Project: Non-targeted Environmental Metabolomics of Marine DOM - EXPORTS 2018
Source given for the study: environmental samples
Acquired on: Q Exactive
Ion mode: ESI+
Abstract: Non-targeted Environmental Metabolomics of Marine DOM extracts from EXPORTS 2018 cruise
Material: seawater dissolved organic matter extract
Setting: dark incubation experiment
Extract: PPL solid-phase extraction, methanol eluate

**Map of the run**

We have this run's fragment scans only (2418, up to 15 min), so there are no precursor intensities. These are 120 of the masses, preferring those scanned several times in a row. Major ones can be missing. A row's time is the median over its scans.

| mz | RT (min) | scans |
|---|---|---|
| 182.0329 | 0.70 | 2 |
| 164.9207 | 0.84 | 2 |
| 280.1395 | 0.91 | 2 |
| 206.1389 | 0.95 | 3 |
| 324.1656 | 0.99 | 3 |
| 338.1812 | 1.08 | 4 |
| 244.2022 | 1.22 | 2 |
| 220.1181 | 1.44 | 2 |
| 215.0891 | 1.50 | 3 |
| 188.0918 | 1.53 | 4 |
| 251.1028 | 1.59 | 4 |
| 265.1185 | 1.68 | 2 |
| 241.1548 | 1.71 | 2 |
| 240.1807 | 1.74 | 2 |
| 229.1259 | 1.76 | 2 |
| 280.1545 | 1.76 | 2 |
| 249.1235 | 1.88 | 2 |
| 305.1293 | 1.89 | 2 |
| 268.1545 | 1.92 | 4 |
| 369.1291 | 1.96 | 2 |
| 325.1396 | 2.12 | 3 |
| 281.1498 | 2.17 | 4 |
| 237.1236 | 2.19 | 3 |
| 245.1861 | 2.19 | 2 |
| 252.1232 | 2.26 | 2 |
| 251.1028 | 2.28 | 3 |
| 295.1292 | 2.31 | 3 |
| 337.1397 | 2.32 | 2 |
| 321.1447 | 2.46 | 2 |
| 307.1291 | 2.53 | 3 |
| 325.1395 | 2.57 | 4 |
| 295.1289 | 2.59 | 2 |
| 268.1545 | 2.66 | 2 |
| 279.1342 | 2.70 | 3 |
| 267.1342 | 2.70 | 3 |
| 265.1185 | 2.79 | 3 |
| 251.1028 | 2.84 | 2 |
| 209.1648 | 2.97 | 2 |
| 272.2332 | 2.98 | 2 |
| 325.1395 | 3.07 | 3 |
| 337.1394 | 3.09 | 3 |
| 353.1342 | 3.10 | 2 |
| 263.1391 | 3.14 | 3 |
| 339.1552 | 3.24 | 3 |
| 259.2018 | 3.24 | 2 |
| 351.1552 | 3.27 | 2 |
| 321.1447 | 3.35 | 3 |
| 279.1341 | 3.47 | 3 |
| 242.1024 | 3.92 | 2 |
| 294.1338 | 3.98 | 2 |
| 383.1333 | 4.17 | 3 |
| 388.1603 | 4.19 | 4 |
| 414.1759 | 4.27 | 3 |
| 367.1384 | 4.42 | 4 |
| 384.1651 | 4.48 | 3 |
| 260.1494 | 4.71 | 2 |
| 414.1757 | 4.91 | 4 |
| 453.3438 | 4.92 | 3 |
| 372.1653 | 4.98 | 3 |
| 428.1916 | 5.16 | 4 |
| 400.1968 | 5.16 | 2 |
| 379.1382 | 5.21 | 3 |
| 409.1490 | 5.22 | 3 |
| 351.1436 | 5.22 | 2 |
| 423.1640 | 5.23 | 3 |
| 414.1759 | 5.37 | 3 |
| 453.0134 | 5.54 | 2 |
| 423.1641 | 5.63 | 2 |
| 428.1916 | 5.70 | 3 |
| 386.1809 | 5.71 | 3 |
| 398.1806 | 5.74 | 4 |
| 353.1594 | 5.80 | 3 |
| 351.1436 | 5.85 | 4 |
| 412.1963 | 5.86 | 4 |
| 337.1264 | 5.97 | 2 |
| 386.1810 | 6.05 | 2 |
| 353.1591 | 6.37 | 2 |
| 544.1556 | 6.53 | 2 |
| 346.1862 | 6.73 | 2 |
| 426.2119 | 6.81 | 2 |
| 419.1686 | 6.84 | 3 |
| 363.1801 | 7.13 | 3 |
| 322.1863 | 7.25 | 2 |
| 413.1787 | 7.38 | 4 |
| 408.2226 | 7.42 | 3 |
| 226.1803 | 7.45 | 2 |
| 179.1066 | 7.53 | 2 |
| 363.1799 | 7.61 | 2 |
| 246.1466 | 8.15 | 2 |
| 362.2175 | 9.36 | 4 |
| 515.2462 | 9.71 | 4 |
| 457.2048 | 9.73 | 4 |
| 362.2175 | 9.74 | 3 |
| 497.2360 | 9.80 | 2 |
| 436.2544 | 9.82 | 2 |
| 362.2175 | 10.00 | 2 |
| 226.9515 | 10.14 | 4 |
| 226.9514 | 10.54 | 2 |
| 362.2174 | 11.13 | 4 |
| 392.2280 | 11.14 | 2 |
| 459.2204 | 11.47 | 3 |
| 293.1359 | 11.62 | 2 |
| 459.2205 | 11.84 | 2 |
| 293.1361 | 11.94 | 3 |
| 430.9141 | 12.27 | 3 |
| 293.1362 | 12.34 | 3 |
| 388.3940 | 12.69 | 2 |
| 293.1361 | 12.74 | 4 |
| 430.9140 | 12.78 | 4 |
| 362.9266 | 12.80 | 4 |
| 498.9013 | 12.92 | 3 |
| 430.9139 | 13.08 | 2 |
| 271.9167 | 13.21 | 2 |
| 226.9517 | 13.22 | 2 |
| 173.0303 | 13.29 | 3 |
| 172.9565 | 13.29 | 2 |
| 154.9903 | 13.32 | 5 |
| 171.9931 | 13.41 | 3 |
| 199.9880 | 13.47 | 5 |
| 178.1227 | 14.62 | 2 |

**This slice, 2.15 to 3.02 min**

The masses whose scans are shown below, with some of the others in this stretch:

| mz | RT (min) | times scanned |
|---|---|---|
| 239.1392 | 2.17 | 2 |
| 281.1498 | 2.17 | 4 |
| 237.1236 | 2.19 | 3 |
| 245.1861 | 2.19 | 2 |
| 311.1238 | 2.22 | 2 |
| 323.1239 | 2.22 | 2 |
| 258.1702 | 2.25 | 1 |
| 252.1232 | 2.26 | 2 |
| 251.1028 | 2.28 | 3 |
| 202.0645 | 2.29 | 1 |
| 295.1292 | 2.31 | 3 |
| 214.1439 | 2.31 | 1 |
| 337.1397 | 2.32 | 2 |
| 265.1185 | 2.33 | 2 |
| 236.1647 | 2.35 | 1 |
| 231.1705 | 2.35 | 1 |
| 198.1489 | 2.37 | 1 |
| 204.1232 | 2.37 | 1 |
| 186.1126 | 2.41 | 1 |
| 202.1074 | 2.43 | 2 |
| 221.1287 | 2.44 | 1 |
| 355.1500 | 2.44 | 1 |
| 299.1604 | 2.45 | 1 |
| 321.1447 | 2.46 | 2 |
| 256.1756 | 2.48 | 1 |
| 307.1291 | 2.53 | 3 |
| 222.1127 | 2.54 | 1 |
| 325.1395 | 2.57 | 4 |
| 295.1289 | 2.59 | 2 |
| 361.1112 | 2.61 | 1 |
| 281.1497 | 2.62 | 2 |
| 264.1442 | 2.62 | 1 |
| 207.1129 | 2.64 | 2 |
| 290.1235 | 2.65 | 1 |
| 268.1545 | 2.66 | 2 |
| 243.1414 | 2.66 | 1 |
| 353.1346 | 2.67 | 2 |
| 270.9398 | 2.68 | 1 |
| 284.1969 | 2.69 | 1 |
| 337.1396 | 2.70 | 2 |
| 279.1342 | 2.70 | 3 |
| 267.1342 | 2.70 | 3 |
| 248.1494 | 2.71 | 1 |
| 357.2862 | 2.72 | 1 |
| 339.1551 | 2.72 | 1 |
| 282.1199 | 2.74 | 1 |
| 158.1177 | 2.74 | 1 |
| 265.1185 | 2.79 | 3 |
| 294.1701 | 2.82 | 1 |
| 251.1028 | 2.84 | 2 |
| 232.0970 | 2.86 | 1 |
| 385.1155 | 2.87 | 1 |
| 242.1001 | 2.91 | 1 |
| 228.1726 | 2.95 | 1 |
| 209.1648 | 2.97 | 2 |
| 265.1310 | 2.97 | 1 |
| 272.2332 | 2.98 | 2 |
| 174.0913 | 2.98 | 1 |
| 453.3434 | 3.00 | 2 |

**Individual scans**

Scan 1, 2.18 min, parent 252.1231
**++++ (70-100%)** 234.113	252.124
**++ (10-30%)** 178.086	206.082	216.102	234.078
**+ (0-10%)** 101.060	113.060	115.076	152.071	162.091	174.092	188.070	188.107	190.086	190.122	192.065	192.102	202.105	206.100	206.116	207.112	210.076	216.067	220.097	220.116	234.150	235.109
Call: Ion C13H18NO4+, likely [M+H]+ of C13H17NO4; structure open.

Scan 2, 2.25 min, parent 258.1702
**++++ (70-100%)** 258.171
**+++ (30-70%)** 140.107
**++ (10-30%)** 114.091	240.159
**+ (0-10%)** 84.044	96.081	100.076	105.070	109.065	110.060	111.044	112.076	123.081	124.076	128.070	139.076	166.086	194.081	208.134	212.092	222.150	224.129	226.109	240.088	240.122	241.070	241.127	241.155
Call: Ion C13H24NO4+, likely [M+H]+ of C13H23NO4; structure open.

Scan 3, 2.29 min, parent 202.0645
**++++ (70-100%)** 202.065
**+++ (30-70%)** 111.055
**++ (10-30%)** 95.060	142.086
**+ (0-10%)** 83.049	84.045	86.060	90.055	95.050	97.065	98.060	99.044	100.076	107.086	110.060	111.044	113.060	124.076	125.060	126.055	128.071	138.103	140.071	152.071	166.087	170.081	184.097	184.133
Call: Tentative composition C7H12N3O2S+.

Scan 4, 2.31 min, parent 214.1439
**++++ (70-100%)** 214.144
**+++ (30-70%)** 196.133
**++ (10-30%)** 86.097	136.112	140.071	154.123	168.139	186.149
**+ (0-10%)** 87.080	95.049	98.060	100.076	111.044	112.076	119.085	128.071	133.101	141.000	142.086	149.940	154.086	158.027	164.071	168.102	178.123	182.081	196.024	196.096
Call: Ion formula C11H20NO3+; adduct and structure open.

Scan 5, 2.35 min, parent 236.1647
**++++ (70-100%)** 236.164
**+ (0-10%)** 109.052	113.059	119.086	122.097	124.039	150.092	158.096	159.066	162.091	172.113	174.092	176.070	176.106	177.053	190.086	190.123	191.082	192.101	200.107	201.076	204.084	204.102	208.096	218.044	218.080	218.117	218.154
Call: Ion C14H22NO2+, likely [M+H]+ of C14H21NO2; structure open.

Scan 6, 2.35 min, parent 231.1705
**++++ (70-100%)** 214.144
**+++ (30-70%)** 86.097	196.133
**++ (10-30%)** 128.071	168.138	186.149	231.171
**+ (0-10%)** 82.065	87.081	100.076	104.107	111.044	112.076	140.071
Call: Ion C11H23N2O3+, likely [M+H]+ of C11H22N2O3; structure open.
Candidates for C11H22N2O3 [M+H]+, with the chance of each: 14% NC(=O)CCCCC(=O)NCCCCCO (in silico); 86% not listed

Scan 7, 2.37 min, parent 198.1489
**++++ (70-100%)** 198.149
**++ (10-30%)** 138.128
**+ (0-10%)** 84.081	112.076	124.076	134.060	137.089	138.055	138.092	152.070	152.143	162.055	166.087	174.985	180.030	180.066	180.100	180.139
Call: Ion formula C11H20NO2+; adduct and structure open.

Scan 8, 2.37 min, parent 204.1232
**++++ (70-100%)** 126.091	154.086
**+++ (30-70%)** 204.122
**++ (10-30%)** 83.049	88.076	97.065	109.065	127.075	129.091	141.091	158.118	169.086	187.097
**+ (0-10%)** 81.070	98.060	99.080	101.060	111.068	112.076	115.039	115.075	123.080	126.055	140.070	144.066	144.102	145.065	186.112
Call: Ion formula C9H18NO4+; adduct and structure open.

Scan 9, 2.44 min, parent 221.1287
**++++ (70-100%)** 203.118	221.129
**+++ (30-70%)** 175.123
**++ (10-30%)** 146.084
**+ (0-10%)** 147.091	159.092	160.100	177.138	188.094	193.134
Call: Ion formula C12H17N2O2+; adduct and structure open.

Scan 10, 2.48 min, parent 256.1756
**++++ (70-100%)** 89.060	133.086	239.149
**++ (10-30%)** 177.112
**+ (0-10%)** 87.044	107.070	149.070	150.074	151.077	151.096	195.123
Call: pentaethylene glycol, OCCOCCOCCOCCOCCO; C10H22O6, [M+NH4]+. No standard was run.
Candidates for C10H22O6 [M+NH4]+, with the chance of each: 91% pentaethylene glycol, OCCOCCOCCOCCOCCO; 9% not listed

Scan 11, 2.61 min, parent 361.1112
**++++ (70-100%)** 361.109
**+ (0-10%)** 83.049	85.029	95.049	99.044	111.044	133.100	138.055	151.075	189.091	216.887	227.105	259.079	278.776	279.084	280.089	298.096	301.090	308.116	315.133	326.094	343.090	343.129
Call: Tentative composition C13H22NaO10+. Another ion of the same compound would help confirm this.

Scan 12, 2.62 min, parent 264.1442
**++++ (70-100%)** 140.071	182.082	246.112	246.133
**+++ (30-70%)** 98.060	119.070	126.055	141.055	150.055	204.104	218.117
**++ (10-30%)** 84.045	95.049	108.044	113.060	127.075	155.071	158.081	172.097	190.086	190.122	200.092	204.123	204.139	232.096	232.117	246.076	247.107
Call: Ion C11H22NO6+, likely [M+H]+ of C11H21NO6; structure open.

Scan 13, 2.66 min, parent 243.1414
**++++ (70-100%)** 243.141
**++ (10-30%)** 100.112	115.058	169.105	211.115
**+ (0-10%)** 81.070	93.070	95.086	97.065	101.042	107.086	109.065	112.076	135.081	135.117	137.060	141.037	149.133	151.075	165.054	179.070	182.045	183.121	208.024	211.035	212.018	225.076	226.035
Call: Precursor loses CH4O to 211.115, C2H4O2 to 183.121. By mass alone: 135.117 C10H15+, 109.065 C7H9O+, 97.065 C6H9O+, 93.070 C7H9+, 81.070 C6H9+.

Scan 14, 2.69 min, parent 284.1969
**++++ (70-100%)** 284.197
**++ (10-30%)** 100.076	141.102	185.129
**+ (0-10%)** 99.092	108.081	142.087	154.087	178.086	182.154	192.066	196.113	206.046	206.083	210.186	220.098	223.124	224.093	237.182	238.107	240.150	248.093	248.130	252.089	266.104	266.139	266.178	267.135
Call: Ion C14H26N3O3+, likely [M+H]+ of C14H25N3O3; structure open.

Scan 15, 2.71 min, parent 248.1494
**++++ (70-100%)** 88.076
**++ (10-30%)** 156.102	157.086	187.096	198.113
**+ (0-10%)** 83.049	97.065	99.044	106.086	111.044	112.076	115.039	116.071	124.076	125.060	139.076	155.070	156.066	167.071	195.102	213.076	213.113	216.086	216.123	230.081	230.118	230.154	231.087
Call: Ion C11H22NO5+, likely [M+H]+ of C11H21NO5; structure open.

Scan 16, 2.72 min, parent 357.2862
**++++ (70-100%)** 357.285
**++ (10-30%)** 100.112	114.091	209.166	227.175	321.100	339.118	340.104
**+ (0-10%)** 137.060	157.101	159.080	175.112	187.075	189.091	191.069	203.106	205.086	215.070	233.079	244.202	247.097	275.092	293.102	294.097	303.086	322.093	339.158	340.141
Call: Ion formula C18H37N4O3+; adduct and structure open. A better scan would help confirm this.

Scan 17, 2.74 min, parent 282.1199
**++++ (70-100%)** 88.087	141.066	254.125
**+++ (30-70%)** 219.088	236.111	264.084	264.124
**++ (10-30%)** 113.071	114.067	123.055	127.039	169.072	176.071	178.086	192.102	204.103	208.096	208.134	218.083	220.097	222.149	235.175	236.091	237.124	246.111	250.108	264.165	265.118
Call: Ion C11H16N5O4+, likely [M+H]+ of C11H15N5O4; structure open.

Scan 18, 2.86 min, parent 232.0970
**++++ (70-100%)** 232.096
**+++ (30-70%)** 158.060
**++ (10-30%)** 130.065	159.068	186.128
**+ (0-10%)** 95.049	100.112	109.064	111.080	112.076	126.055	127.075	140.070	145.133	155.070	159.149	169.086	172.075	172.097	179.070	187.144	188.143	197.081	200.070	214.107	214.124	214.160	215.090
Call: Tentative composition C13H14NO3+.

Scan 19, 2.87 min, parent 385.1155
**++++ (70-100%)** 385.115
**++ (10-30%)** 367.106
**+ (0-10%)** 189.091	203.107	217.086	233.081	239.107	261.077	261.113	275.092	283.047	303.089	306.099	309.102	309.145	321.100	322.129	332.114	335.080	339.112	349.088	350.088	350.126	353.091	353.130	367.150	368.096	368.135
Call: Precursor loses H2O to 367.106, CH2O2 + H2O to 321.100.

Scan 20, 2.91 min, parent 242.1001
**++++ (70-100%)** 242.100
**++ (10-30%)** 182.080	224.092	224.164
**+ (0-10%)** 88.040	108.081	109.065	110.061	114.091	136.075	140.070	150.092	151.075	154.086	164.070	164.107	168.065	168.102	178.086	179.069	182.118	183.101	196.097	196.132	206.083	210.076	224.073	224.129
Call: Tentative composition C9H17NNaO5+. Another ion of the same compound would help confirm this.

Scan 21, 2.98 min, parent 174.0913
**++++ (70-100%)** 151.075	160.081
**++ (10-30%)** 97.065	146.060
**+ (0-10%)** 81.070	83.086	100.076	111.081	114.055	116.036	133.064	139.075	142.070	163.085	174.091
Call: Tentative composition C11H12NO+. Another ion of the same compound would help confirm this. Some main peaks are unassigned, so the spectrum may be mixed.

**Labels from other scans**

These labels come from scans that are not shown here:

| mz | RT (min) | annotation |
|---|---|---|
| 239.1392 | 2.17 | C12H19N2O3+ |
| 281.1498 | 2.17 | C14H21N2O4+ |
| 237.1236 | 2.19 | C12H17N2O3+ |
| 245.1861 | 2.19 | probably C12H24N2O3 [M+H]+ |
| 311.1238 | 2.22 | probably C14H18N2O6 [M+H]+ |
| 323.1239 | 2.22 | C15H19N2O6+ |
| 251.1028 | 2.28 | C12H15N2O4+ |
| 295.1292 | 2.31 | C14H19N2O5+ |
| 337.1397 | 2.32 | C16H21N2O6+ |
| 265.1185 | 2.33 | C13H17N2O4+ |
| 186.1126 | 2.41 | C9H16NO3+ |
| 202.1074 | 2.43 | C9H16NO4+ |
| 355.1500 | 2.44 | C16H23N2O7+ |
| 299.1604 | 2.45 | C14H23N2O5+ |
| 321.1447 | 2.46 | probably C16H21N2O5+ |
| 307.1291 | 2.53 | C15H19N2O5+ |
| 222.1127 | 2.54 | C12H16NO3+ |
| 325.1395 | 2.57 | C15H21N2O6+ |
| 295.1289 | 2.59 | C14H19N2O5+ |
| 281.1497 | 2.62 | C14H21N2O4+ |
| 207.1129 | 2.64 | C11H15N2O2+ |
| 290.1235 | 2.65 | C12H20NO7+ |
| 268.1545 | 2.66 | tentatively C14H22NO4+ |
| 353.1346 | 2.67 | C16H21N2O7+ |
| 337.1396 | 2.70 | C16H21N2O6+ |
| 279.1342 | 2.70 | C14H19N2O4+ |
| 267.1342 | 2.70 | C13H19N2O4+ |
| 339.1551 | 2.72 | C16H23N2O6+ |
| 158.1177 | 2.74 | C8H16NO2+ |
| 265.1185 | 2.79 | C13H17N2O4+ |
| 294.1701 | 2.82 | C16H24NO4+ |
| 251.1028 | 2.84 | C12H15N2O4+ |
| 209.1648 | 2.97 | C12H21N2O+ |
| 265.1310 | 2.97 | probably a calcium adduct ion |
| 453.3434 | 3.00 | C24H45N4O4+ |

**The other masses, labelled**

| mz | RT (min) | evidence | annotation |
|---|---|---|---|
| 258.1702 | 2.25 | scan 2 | probably C13H23NO4 [M+H]+ |
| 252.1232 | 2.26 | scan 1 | probably C13H17NO4 [M+H]+ |
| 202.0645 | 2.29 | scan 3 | tentatively C7H12N3O2S+ |
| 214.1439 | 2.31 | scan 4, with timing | probably [M+H-NH3]+ of the molecule that gives 231.1705 (C11H22N2O3) |
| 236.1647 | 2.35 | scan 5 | probably C14H21NO2 [M+H]+ |
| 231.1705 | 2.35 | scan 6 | probably C11H22N2O3 [M+H]+ |
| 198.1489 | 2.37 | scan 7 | C11H20NO2+ |
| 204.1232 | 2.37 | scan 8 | C9H18NO4+ |
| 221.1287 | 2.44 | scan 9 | C12H17N2O2+ |
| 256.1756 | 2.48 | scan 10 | pentaethylene glycol, C10H22O6 [M+NH4]+, usually a lab contaminant |
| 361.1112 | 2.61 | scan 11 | tentatively C13H22NaO10+ |
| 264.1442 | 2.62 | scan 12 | probably C11H21NO6 [M+H]+ |
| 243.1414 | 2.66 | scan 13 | unlabelled |
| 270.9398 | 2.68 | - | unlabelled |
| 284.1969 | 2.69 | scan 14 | probably C14H25N3O3 [M+H]+ |
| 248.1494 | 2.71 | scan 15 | probably C11H21NO5 [M+H]+ |
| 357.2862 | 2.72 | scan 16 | probably C18H37N4O3+ |
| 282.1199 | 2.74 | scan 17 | probably C11H15N5O4 [M+H]+ |
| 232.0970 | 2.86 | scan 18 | tentatively C13H14NO3+ |
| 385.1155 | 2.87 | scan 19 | unlabelled |
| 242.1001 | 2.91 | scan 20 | tentatively C9H17NNaO5+ |
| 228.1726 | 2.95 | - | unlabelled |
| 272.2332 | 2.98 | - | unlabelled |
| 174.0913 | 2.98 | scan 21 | tentatively C11H12NO+ (the spectrum may be mixed) |

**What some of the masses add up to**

- At 2.35 min, 2 masses probably come from one molecule, C11H22N2O3: 231.1705 [M+H]+ and 214.1439 [M+H-NH3]+.